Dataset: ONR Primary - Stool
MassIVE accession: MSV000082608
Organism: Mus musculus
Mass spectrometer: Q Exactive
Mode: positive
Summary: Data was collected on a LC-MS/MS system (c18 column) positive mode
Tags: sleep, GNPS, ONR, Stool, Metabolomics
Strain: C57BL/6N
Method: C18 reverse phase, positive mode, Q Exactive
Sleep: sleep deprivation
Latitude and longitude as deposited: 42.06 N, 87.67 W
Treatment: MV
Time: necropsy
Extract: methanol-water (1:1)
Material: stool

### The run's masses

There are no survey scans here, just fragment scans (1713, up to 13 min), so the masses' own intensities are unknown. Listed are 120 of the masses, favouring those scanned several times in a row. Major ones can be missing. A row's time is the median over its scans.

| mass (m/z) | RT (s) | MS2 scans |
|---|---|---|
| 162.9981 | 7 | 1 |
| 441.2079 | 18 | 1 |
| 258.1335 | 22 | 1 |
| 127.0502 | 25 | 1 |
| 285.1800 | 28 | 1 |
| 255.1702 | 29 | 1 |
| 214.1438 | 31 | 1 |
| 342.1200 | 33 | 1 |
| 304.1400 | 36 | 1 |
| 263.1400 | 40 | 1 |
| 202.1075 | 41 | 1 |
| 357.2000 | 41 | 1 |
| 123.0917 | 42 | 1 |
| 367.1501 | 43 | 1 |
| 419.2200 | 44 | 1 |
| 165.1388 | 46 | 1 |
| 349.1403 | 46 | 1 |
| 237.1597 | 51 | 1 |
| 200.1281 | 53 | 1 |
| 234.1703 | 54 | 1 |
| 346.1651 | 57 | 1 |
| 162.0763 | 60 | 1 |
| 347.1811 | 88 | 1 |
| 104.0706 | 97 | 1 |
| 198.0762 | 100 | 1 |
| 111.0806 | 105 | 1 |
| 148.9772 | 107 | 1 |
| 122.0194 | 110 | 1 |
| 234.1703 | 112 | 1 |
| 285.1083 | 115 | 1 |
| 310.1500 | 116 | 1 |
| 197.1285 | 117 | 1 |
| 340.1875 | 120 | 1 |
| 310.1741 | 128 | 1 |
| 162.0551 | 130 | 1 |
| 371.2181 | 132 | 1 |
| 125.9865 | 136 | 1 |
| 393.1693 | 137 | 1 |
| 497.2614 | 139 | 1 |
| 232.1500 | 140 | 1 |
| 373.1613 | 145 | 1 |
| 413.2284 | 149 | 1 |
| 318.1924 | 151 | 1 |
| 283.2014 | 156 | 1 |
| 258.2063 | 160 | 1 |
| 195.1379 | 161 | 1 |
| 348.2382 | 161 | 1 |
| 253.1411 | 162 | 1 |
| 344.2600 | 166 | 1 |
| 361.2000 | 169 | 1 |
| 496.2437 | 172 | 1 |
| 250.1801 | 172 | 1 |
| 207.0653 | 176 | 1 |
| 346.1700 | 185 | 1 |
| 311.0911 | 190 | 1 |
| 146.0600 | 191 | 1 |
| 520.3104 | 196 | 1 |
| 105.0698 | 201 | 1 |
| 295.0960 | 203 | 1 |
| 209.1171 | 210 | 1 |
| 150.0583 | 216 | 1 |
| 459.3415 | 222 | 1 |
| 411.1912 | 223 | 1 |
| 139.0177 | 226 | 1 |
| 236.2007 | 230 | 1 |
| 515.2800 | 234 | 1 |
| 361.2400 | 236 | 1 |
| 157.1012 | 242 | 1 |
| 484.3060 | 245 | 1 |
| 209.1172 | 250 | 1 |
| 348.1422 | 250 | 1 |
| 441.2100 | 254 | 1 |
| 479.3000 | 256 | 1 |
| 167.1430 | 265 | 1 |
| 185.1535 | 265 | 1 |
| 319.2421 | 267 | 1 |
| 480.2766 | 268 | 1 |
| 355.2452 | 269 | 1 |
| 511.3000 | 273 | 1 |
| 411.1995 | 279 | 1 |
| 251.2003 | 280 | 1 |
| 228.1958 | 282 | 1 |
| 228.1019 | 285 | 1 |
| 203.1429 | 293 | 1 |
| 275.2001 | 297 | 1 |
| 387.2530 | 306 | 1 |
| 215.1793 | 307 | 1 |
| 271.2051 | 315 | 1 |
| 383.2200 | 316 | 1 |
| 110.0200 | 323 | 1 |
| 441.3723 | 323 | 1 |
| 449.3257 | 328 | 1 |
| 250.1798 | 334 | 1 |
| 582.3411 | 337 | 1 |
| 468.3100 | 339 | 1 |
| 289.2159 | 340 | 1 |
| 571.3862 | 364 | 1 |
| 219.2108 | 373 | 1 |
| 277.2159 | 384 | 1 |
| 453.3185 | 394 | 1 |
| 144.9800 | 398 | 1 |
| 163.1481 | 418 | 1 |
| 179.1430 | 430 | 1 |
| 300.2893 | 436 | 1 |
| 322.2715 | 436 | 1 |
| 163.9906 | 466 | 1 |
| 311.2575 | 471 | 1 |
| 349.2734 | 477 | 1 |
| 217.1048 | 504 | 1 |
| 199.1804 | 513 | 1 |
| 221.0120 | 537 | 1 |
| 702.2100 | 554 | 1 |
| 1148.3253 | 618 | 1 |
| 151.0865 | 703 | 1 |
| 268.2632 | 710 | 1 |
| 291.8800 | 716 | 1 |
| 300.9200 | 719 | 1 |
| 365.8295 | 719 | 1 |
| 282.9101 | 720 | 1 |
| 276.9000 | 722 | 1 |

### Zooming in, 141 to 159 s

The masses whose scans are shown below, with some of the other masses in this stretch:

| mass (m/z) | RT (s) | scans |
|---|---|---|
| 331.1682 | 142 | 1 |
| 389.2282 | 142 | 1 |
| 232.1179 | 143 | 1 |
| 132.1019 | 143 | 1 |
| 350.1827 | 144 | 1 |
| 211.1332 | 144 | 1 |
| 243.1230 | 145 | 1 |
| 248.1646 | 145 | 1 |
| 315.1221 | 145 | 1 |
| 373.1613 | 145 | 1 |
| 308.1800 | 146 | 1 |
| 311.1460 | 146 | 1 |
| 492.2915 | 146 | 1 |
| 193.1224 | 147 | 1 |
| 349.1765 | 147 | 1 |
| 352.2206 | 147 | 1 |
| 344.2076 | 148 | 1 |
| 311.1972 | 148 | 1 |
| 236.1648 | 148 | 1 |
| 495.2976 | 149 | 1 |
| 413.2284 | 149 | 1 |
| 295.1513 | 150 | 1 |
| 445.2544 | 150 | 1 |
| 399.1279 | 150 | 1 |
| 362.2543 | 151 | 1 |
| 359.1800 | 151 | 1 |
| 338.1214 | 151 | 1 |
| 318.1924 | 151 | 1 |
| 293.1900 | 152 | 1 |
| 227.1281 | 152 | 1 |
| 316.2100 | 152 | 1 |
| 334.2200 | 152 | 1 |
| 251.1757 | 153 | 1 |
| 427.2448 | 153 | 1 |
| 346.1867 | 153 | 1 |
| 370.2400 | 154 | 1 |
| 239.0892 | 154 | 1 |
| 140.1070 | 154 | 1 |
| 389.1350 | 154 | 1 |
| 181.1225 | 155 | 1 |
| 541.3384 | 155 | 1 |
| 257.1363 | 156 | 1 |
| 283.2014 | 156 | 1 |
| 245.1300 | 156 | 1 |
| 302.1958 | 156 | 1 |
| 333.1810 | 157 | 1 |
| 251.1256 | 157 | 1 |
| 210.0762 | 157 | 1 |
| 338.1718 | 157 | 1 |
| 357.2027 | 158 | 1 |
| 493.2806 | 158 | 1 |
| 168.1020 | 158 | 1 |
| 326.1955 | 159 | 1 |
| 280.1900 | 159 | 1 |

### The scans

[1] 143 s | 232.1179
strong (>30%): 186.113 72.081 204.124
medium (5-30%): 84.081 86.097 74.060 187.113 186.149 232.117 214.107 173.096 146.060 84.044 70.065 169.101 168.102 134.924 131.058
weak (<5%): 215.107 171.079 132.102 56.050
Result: C10H18NO5+; most likely C10H17NO5 as [M+H]+. No structure assigned. Class: Carboxylic acids and derivatives.
Peak assignments: 56.050 C3H6N+ (C7H12O5 lost); 70.065 C4H8N+ (C6H10O5 lost); 72.081 C4H10N+ (C6H8O5 lost); 74.060 C3H8NO+ (C7H10O4 lost); 84.044 C4H6NO+ (C6H12O4 lost); 84.081 C5H10N+ (C5H8O5 lost); 86.097 C5H12N+ (C5H6O5 lost); 132.102 C6H14NO2+ (C4H4O3 lost); 146.060 C9H8NO+; 168.102 C9H14NO2+ (CH2O2 + H2O lost); 186.113 C9H16NO3+ (CH2O2 lost); 204.124 C9H18NO4+ (CO lost); 214.107 C10H16NO4+ (H2O lost); 232.117 C10H18NO5+ (precursor)

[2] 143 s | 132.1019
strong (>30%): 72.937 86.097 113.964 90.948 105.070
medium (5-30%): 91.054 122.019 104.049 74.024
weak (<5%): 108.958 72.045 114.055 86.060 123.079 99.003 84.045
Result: C6H14NO2+; most likely C6H13NO2 as [M+H]+. No structure assigned. Some main peaks are unassigned, so the spectrum may be mixed.

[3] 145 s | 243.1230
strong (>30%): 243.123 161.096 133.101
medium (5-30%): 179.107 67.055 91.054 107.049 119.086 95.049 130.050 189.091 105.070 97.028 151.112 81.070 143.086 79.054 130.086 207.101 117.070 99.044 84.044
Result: Formula C12H18O5 ([M+H]+), rings plus double bonds: 4. No structure assigned.
Peak assignments: 67.055 C5H7+ (C7H12O5 lost); 79.054 C6H7+ (C6H12O5 lost); 81.070 C6H9+ (C6H10O5 lost); 91.054 C7H7+ (C5H12O5 lost); 95.049 C6H7O+ (C6H12O4 lost); 97.028 C5H5O2+ (C7H14O3 lost); 99.044 C5H7O2+ (C7H12O3 lost); 105.070 C8H9+ (C4H10O5 lost); 107.049 C7H7O+ (C5H12O4 lost); 117.070 C9H9+; 119.086 C9H11+ (C3H8O5 lost); 133.101 C10H13+ (C2H6O5 lost); 143.086 C11H11+; 151.112 C10H15O+ (C2H4O4 lost); 161.096 C11H13O+; 179.107 C11H15O2+ (CH2O2 + H2O lost); 189.091 C12H13O2+ (3 H2O lost); 207.101 C12H15O3+ (2 H2O lost); 243.123 C12H19O5+ (precursor)

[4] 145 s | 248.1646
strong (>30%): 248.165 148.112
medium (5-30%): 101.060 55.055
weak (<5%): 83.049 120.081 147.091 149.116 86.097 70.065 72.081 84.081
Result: Composition C15H22NO2+; not identified further.
Peak assignments: 55.055 C4H7+ (C11H15NO2 lost); 83.049 C5H7O+ (C10H15NO lost); 101.060 C5H9O2+ (C10H13N lost); 120.081 C8H10N+ (C7H12O2 lost); 148.112 C10H14N+ (C5H8O2 lost); 248.165 C15H22NO2+ (precursor)

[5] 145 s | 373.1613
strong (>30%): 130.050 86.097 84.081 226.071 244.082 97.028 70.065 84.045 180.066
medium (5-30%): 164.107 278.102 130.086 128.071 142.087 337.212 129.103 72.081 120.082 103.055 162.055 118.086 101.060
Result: By mass alone: 164.107 C10H14NO+, 142.087 C7H12NO2+, 130.086 C6H12NO2+, 130.050 C5H8NO3+, 129.103 C6H13N2O+, 128.071 C6H10NO2+, 118.086 C5H12NO2+, 103.055 C8H7+, 101.060 C5H9O2+, 97.028 C5H5O2+, 86.097 C5H12N+, 84.081 C5H10N+, 84.045 C4H6NO+, 72.081 C4H10N+, 70.065 C4H8N+. Tentative formulas, best first: C16H25N2O8+ 0.18; C17H29N2O3S2+ 0.09.

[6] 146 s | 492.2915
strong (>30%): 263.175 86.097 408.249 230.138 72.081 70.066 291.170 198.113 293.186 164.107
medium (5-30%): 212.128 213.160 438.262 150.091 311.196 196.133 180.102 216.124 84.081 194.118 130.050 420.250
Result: C22H42N3O9+; most likely C22H41N3O9 as [M+H]+. No structure assigned.
Possible structures for C22H41N3O9 [M+H]+ (probability): CC(C)CC(NC(=O)C(NCC(=O)C(O)C(O)C(O)CO)C(C)C)C(=O)NC(C(=O)O)C(C)C (in silico) (12%); something else (88%)
Peak assignments: 70.066 C4H8N+; 72.081 C4H10N+; 84.081 C5H10N+; 86.097 C5H12N+; 130.050 C5H8NO3+; 150.091 C9H12NO+; 164.107 C10H14NO+; 180.102 C10H14NO2+; 194.118 C11H16NO2+; 196.133 C11H18NO2+; 198.113 C10H16NO3+; 212.128 C11H18NO3+; 213.160 C11H21N2O2+; 216.124 C10H18NO4+; 230.138 C11H20NO4+; 263.175 C15H23N2O2+; 311.196 C16H27N2O4+ (C6H15NO5 lost); 408.249 C21H34N3O5+; 420.250 C22H34N3O5+; 438.262 C22H36N3O6+ (3 H2O lost)

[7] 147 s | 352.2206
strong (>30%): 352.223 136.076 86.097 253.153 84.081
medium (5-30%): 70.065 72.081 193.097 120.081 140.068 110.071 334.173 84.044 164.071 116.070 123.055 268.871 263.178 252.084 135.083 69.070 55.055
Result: By mass alone: 136.076 C8H10NO+, 123.055 C6H7N2O+, 120.081 C8H10N+, 116.070 C5H10NO2+, 110.071 C5H8N3+, 86.097 C5H12N+, 84.081 C5H10N+, 84.044 C4H6NO+, 72.081 C4H10N+, 70.065 C4H8N+, 69.070 C5H9+, 55.055 C4H7+.

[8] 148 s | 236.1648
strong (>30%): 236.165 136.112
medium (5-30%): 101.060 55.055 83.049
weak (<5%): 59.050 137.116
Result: Composition C14H22NO2+; not identified further.
Peak assignments: 55.055 C4H7+ (C10H15NO2 lost); 59.050 C3H7O+ (C11H15NO lost); 83.049 C5H7O+ (C9H15NO lost); 101.060 C5H9O2+ (C9H13N lost); 136.112 C9H14N+ (C5H8O2 lost); 236.165 C14H22NO2+ (precursor)

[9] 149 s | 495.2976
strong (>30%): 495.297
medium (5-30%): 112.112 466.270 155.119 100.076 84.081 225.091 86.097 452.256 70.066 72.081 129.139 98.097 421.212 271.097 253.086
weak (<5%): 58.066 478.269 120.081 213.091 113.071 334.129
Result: C28H39N4O4+; most likely C28H38N4O4 as [M+H]+. No structure assigned. Class: Macrolactams.
Possible structures for C28H38N4O4 [M+H]+ (probability): O=C1CC2NCCCNCCCCN(CCCN1)C(=O)CCc1ccc(O)c(c1)Oc1ccc2cc1 (in silico) (17%); O=C1CC2NCCCNCCCCN(CCCN1)C(=O)C(Cc1ccc(O)cc1)c1cc2ccc1O (in silico) (3%); something else (80%)
Peak assignments: 58.066 C3H8N+; 70.066 C4H8N+; 72.081 C4H10N+; 84.081 C5H10N+; 86.097 C5H12N+; 98.097 C6H12N+; 100.076 C5H10NO+; 112.112 C7H14N+; 113.071 C5H9N2O+; 120.081 C8H10N+; 129.139 C7H17N2+; 155.119 C8H15N2O+; 213.091 C14H13O2+; 225.091 C15H13O2+; 253.086 C16H13O3+; 421.212 C25H29N2O4+ (C3H10N2 lost); 452.256 C26H34N3O4+ (C2H5N lost); 466.270 C27H36N3O4+ (CH3N lost); 478.269 C28H36N3O4+ (NH3 lost); 495.297 C28H39N4O4+ (precursor)

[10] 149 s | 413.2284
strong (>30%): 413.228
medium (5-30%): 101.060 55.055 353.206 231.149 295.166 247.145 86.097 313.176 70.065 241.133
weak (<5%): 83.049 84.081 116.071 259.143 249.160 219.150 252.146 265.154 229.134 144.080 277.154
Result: By mass alone: 144.080 C10H10N+, 116.071 C5H10NO2+, 101.060 C5H9O2+, 86.097 C5H12N+, 84.081 C5H10N+, 83.049 C5H7O+, 70.065 C4H8N+, 55.055 C4H7+. Tentative formulas, best first: C20H33N2O7+ 0.41.

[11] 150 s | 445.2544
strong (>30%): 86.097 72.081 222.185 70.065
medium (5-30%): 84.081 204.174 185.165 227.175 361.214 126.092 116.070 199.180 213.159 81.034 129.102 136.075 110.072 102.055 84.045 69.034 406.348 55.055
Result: Tentative formulas, best first: C21H37N2O8+ 0.60. Top candidate: [M+H]+ of C21H36N2O8. Under C21H37N2O8+: assigned ions: 361.214 C20H29N2O4+, 227.175 C12H23N2O2+, 222.185 C14H24NO+, 213.159 C11H21N2O2+, 204.174 C14H22N+, 199.180 C11H23N2O+, 185.165 C10H21N2O+, 136.075 C8H10NO+, 129.102 C6H13N2O+, 126.092 C7H12NO+, 116.070 C5H10NO2+, 102.055 C4H8NO2+, 86.097 C5H12N+, 84.081 C5H10N+, 84.045 C4H6NO+, 81.034 C5H5O+, 72.081 C4H10N+, 70.065 C4H8N+, 69.034 C4H5O+, 55.055 C4H7+.

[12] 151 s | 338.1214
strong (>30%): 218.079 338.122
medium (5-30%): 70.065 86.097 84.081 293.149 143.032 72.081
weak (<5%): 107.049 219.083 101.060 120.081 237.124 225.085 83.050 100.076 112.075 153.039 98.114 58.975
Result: By mass alone: 86.097 C5H12N+, 84.081 C5H10N+, 72.081 C4H10N+, 70.065 C4H8N+. Tentative formulas, best first: C14H21NNaO7+ 0.11.

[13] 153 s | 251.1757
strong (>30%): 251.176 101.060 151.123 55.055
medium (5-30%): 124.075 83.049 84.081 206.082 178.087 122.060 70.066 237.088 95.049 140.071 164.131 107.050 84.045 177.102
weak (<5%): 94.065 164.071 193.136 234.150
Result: Tentative composition C14H23N2O2+.
Peak assignments: 55.055 C4H7+ (C10H16N2O2 lost); 70.066 C4H8N+ (C10H15NO2 lost); 83.049 C5H7O+ (C9H16N2O lost); 84.045 C4H6NO+ (C10H17NO lost); 84.081 C5H10N+ (C9H13NO2 lost); 94.065 C6H8N+ (C8H15NO2 lost); 95.049 C6H7O+ (C8H16N2O lost); 101.060 C5H9O2+ (C9H14N2 lost); 107.050 C7H7O+ (C7H16N2O lost); 122.060 C7H8NO+ (C7H15NO lost); 124.075 C7H10NO+ (C7H13NO lost); 140.071 C7H10NO2+ (C7H13N lost); 151.123 C9H15N2+ (C5H8O2 lost); 164.071 C9H10NO2+ (C5H13N lost); 164.131 C10H16N2+•; 177.102 C10H13N2O+ (C4H10O lost); 178.087 C10H12NO2+ (C4H11N lost); 234.150 C14H20NO2+ (NH3 lost); 251.176 C14H23N2O2+ (precursor)

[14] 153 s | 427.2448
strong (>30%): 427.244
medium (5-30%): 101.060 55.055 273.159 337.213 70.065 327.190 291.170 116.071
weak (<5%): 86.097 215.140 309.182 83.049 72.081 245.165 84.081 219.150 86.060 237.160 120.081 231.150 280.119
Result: By mass alone: 120.081 C8H10N+, 116.071 C5H10NO2+, 101.060 C5H9O2+, 86.097 C5H12N+, 86.060 C4H8NO+, 84.081 C5H10N+, 83.049 C5H7O+, 72.081 C4H10N+, 70.065 C4H8N+, 55.055 C4H7+. Tentative formulas, best first: C21H35N2O7+ 0.10.

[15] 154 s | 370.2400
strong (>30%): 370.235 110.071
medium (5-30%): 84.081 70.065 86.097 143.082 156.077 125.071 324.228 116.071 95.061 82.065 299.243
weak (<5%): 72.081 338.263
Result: By mass alone: 143.082 C6H11N2O2+, 125.071 C6H9N2O+, 116.071 C5H10NO2+, 110.071 C5H8N3+, 95.061 C5H7N2+, 86.097 C5H12N+, 84.081 C5H10N+, 82.065 C5H8N+, 72.081 C4H10N+, 70.065 C4H8N+.

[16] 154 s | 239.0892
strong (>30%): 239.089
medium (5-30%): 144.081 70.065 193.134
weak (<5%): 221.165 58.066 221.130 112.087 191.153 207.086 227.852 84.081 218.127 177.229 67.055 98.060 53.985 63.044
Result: By mass alone: 144.081 C10H10N+, 112.087 C5H10N3+, 98.060 C5H8NO+, 84.081 C5H10N+, 70.065 C4H8N+, 67.055 C5H7+, 63.044 C2H7O2+, 58.066 C3H8N+.

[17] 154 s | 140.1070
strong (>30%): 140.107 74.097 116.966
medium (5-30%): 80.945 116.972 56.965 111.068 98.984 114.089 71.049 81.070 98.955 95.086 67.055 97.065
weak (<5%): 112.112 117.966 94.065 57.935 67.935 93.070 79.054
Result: C8H14NO+; most likely C8H13NO as [M+H]+. No structure assigned.

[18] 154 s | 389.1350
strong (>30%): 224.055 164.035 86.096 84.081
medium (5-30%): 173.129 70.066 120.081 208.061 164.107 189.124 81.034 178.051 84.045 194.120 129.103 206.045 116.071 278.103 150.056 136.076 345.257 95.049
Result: By mass alone: 173.129 C8H17N2O2+, 164.107 C10H14NO+, 136.076 C8H10NO+, 129.103 C6H13N2O+, 120.081 C8H10N+, 116.071 C5H10NO2+, 95.049 C6H7O+, 86.096 C5H12N+, 84.081 C5H10N+, 84.045 C4H6NO+, 81.034 C5H5O+, 70.066 C4H8N+. Tentative formulas, best first: C19H21N2O7+ 0.23.

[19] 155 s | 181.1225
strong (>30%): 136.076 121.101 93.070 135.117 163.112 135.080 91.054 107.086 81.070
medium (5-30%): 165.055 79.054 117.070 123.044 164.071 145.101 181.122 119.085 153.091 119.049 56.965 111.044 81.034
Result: C11H17O2+; most likely C11H16O2 as [M+H]+. No structure assigned.
Peak assignments: 79.054 C6H7+ (C5H10O2 lost); 81.034 C5H5O+ (C6H12O lost); 81.070 C6H9+ (C5H8O2 lost); 91.054 C7H7+ (C4H10O2 lost); 93.070 C7H9+ (C4H8O2 lost); 107.086 C8H11+ (C3H6O2 lost); 111.044 C6H7O2+ (C5H10 lost); 117.070 C9H9+; 119.049 C8H7O+; 119.085 C9H11+ (C2H6O2 lost); 121.101 C9H13+ (C2H4O2 lost); 123.044 C7H7O2+ (C4H10 lost); 135.080 C9H11O+ (C2H6O lost); 135.117 C10H15+ (CH2O2 lost); 145.101 C11H13+ (2 H2O lost); 153.091 C9H13O2+ (C2H4 lost); 163.112 C11H15O+ (H2O lost); 181.122 C11H17O2+ (precursor)

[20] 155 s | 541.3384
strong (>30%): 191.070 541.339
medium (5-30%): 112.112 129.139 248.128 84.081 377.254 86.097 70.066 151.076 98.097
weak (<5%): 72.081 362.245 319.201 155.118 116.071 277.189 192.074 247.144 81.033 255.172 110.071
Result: C30H45N4O5+; most likely C30H44N4O5 as [M+H]+. No structure assigned.
Peak assignments: 70.066 C4H8N+; 72.081 C4H10N+; 84.081 C5H10N+; 86.097 C5H12N+; 98.097 C6H12N+; 112.112 C7H14N+; 129.139 C7H17N2+; 151.076 C9H11O2+; 191.070 C11H11O3+; 248.128 C14H18NO3+; 362.245 C20H32N3O3+ (C10H13NO2 lost); 377.254 C20H33N4O3+ (C10H12O2 lost); 541.339 C30H45N4O5+ (precursor)

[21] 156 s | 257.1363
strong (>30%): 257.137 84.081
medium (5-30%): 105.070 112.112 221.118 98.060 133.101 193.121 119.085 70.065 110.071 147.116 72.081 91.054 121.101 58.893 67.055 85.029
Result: Mass differences fit CH2O2 + H2O to 193.121. By mass alone: 133.101 C10H13+, 121.101 C9H13+, 119.085 C9H11+, 112.112 C7H14N+, 110.071 C5H8N3+, 105.070 C8H9+, 98.060 C5H8NO+, 91.054 C7H7+, 84.081 C5H10N+, 72.081 C4H10N+, 70.065 C4H8N+, 67.055 C5H7+.

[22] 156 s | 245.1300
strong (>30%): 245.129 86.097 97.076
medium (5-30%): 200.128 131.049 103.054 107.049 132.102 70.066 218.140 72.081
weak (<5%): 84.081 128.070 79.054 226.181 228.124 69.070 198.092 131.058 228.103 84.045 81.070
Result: By mass alone: 132.102 C6H14NO2+, 107.049 C7H7O+, 103.054 C8H7+, 97.076 C5H9N2+, 86.097 C5H12N+, 84.081 C5H10N+, 79.054 C6H7+, 72.081 C4H10N+, 70.066 C4H8N+, 69.070 C5H9+.

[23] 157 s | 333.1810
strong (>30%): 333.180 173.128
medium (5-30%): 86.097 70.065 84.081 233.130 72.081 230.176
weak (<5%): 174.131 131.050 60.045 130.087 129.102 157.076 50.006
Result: C18H25N2O4+; most likely C18H24N2O4 as [M+H]+. No structure assigned. Class: Carboxylic acids and derivatives. A better scan would help confirm this.
Peak assignments: 60.045 C2H6NO+; 70.065 C4H8N+; 72.081 C4H10N+; 84.081 C5H10N+; 86.097 C5H12N+; 129.102 C6H13N2O+; 130.087 C6H12NO2+; 131.050 C9H7O+; 157.076 C10H9N2+ (C8H16O4 lost); 173.128 C8H17N2O2+ (C10H8O2 lost); 333.180 C18H25N2O4+ (precursor)

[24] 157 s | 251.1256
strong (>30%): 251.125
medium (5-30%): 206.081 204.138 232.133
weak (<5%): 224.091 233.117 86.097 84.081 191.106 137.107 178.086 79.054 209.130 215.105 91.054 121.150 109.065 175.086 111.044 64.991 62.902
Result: Mass differences fit 2 H2O to 215.105. By mass alone: 109.065 C7H9O+, 91.054 C7H7+, 86.097 C5H12N+, 84.081 C5H10N+, 79.054 C6H7+.

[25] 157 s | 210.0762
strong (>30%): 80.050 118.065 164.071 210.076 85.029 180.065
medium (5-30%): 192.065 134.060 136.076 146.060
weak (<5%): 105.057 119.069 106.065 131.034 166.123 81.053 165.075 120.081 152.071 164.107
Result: Composition C10H12NO4+; not identified further.
Peak assignments: 80.050 C5H6N+ (C5H6O4 lost); 85.029 C4H5O2+ (C6H7NO2 lost); 118.065 C8H8N+ (C2H4O4 lost); 134.060 C8H8NO+ (C2H4O3 lost); 136.076 C8H10NO+ (C2H2O3 lost); 146.060 C9H8NO+ (CH2O2 + H2O lost); 164.071 C9H10NO2+ (CH2O2 lost); 180.065 C9H10NO3+ (CH2O lost); 192.065 C10H10NO3+ (H2O lost); 210.076 C10H12NO4+ (precursor)

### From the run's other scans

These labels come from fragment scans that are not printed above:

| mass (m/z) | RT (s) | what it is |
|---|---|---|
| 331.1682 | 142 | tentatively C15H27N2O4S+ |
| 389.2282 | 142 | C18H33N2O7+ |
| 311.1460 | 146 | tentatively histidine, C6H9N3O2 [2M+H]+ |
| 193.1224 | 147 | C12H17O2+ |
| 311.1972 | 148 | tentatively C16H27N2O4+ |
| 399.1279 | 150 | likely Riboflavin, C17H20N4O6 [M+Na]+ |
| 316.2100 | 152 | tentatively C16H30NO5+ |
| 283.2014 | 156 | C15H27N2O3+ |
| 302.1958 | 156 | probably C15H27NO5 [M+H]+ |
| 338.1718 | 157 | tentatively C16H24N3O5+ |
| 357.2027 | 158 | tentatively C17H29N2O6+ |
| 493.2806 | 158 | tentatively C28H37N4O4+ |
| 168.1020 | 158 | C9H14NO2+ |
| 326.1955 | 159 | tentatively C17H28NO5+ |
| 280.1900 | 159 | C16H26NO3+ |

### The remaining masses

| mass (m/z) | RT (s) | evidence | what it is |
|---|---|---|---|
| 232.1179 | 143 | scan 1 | probably C10H17NO5 [M+H]+ |
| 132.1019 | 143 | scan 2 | probably C6H13NO2 [M+H]+ (the spectrum may be mixed) |
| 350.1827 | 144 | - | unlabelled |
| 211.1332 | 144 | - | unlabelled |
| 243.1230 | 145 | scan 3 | probably C12H18O5 [M+H]+ |
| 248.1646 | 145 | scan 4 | C15H22NO2+ |
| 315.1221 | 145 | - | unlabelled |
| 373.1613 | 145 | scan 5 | unlabelled |
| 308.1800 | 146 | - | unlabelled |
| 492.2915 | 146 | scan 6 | probably C22H41N3O9 [M+H]+ |
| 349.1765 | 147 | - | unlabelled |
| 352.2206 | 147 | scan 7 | unlabelled |
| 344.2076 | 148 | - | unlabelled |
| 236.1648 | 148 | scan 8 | C14H22NO2+ |
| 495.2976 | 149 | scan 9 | probably C28H38N4O4 [M+H]+ |
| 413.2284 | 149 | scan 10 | unlabelled |
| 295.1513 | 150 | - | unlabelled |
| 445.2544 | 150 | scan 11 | unlabelled |
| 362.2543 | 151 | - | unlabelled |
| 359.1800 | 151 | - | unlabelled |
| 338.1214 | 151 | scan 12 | unlabelled |
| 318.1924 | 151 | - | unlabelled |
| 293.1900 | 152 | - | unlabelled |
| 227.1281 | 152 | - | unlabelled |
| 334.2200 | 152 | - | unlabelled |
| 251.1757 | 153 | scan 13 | tentatively C14H23N2O2+ |
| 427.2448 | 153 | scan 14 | unlabelled |
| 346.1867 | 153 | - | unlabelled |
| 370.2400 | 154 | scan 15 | unlabelled |
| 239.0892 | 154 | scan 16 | unlabelled |
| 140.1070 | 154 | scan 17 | probably C8H13NO [M+H]+ |
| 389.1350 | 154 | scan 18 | unlabelled |
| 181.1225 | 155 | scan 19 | probably C11H16O2 [M+H]+ |
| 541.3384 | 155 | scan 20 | probably C30H44N4O5 [M+H]+ |
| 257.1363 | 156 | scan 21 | unlabelled |
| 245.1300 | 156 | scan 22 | unlabelled |
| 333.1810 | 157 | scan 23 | probably C18H24N2O4 [M+H]+ |
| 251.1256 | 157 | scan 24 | unlabelled |
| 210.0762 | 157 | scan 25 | C10H12NO4+ |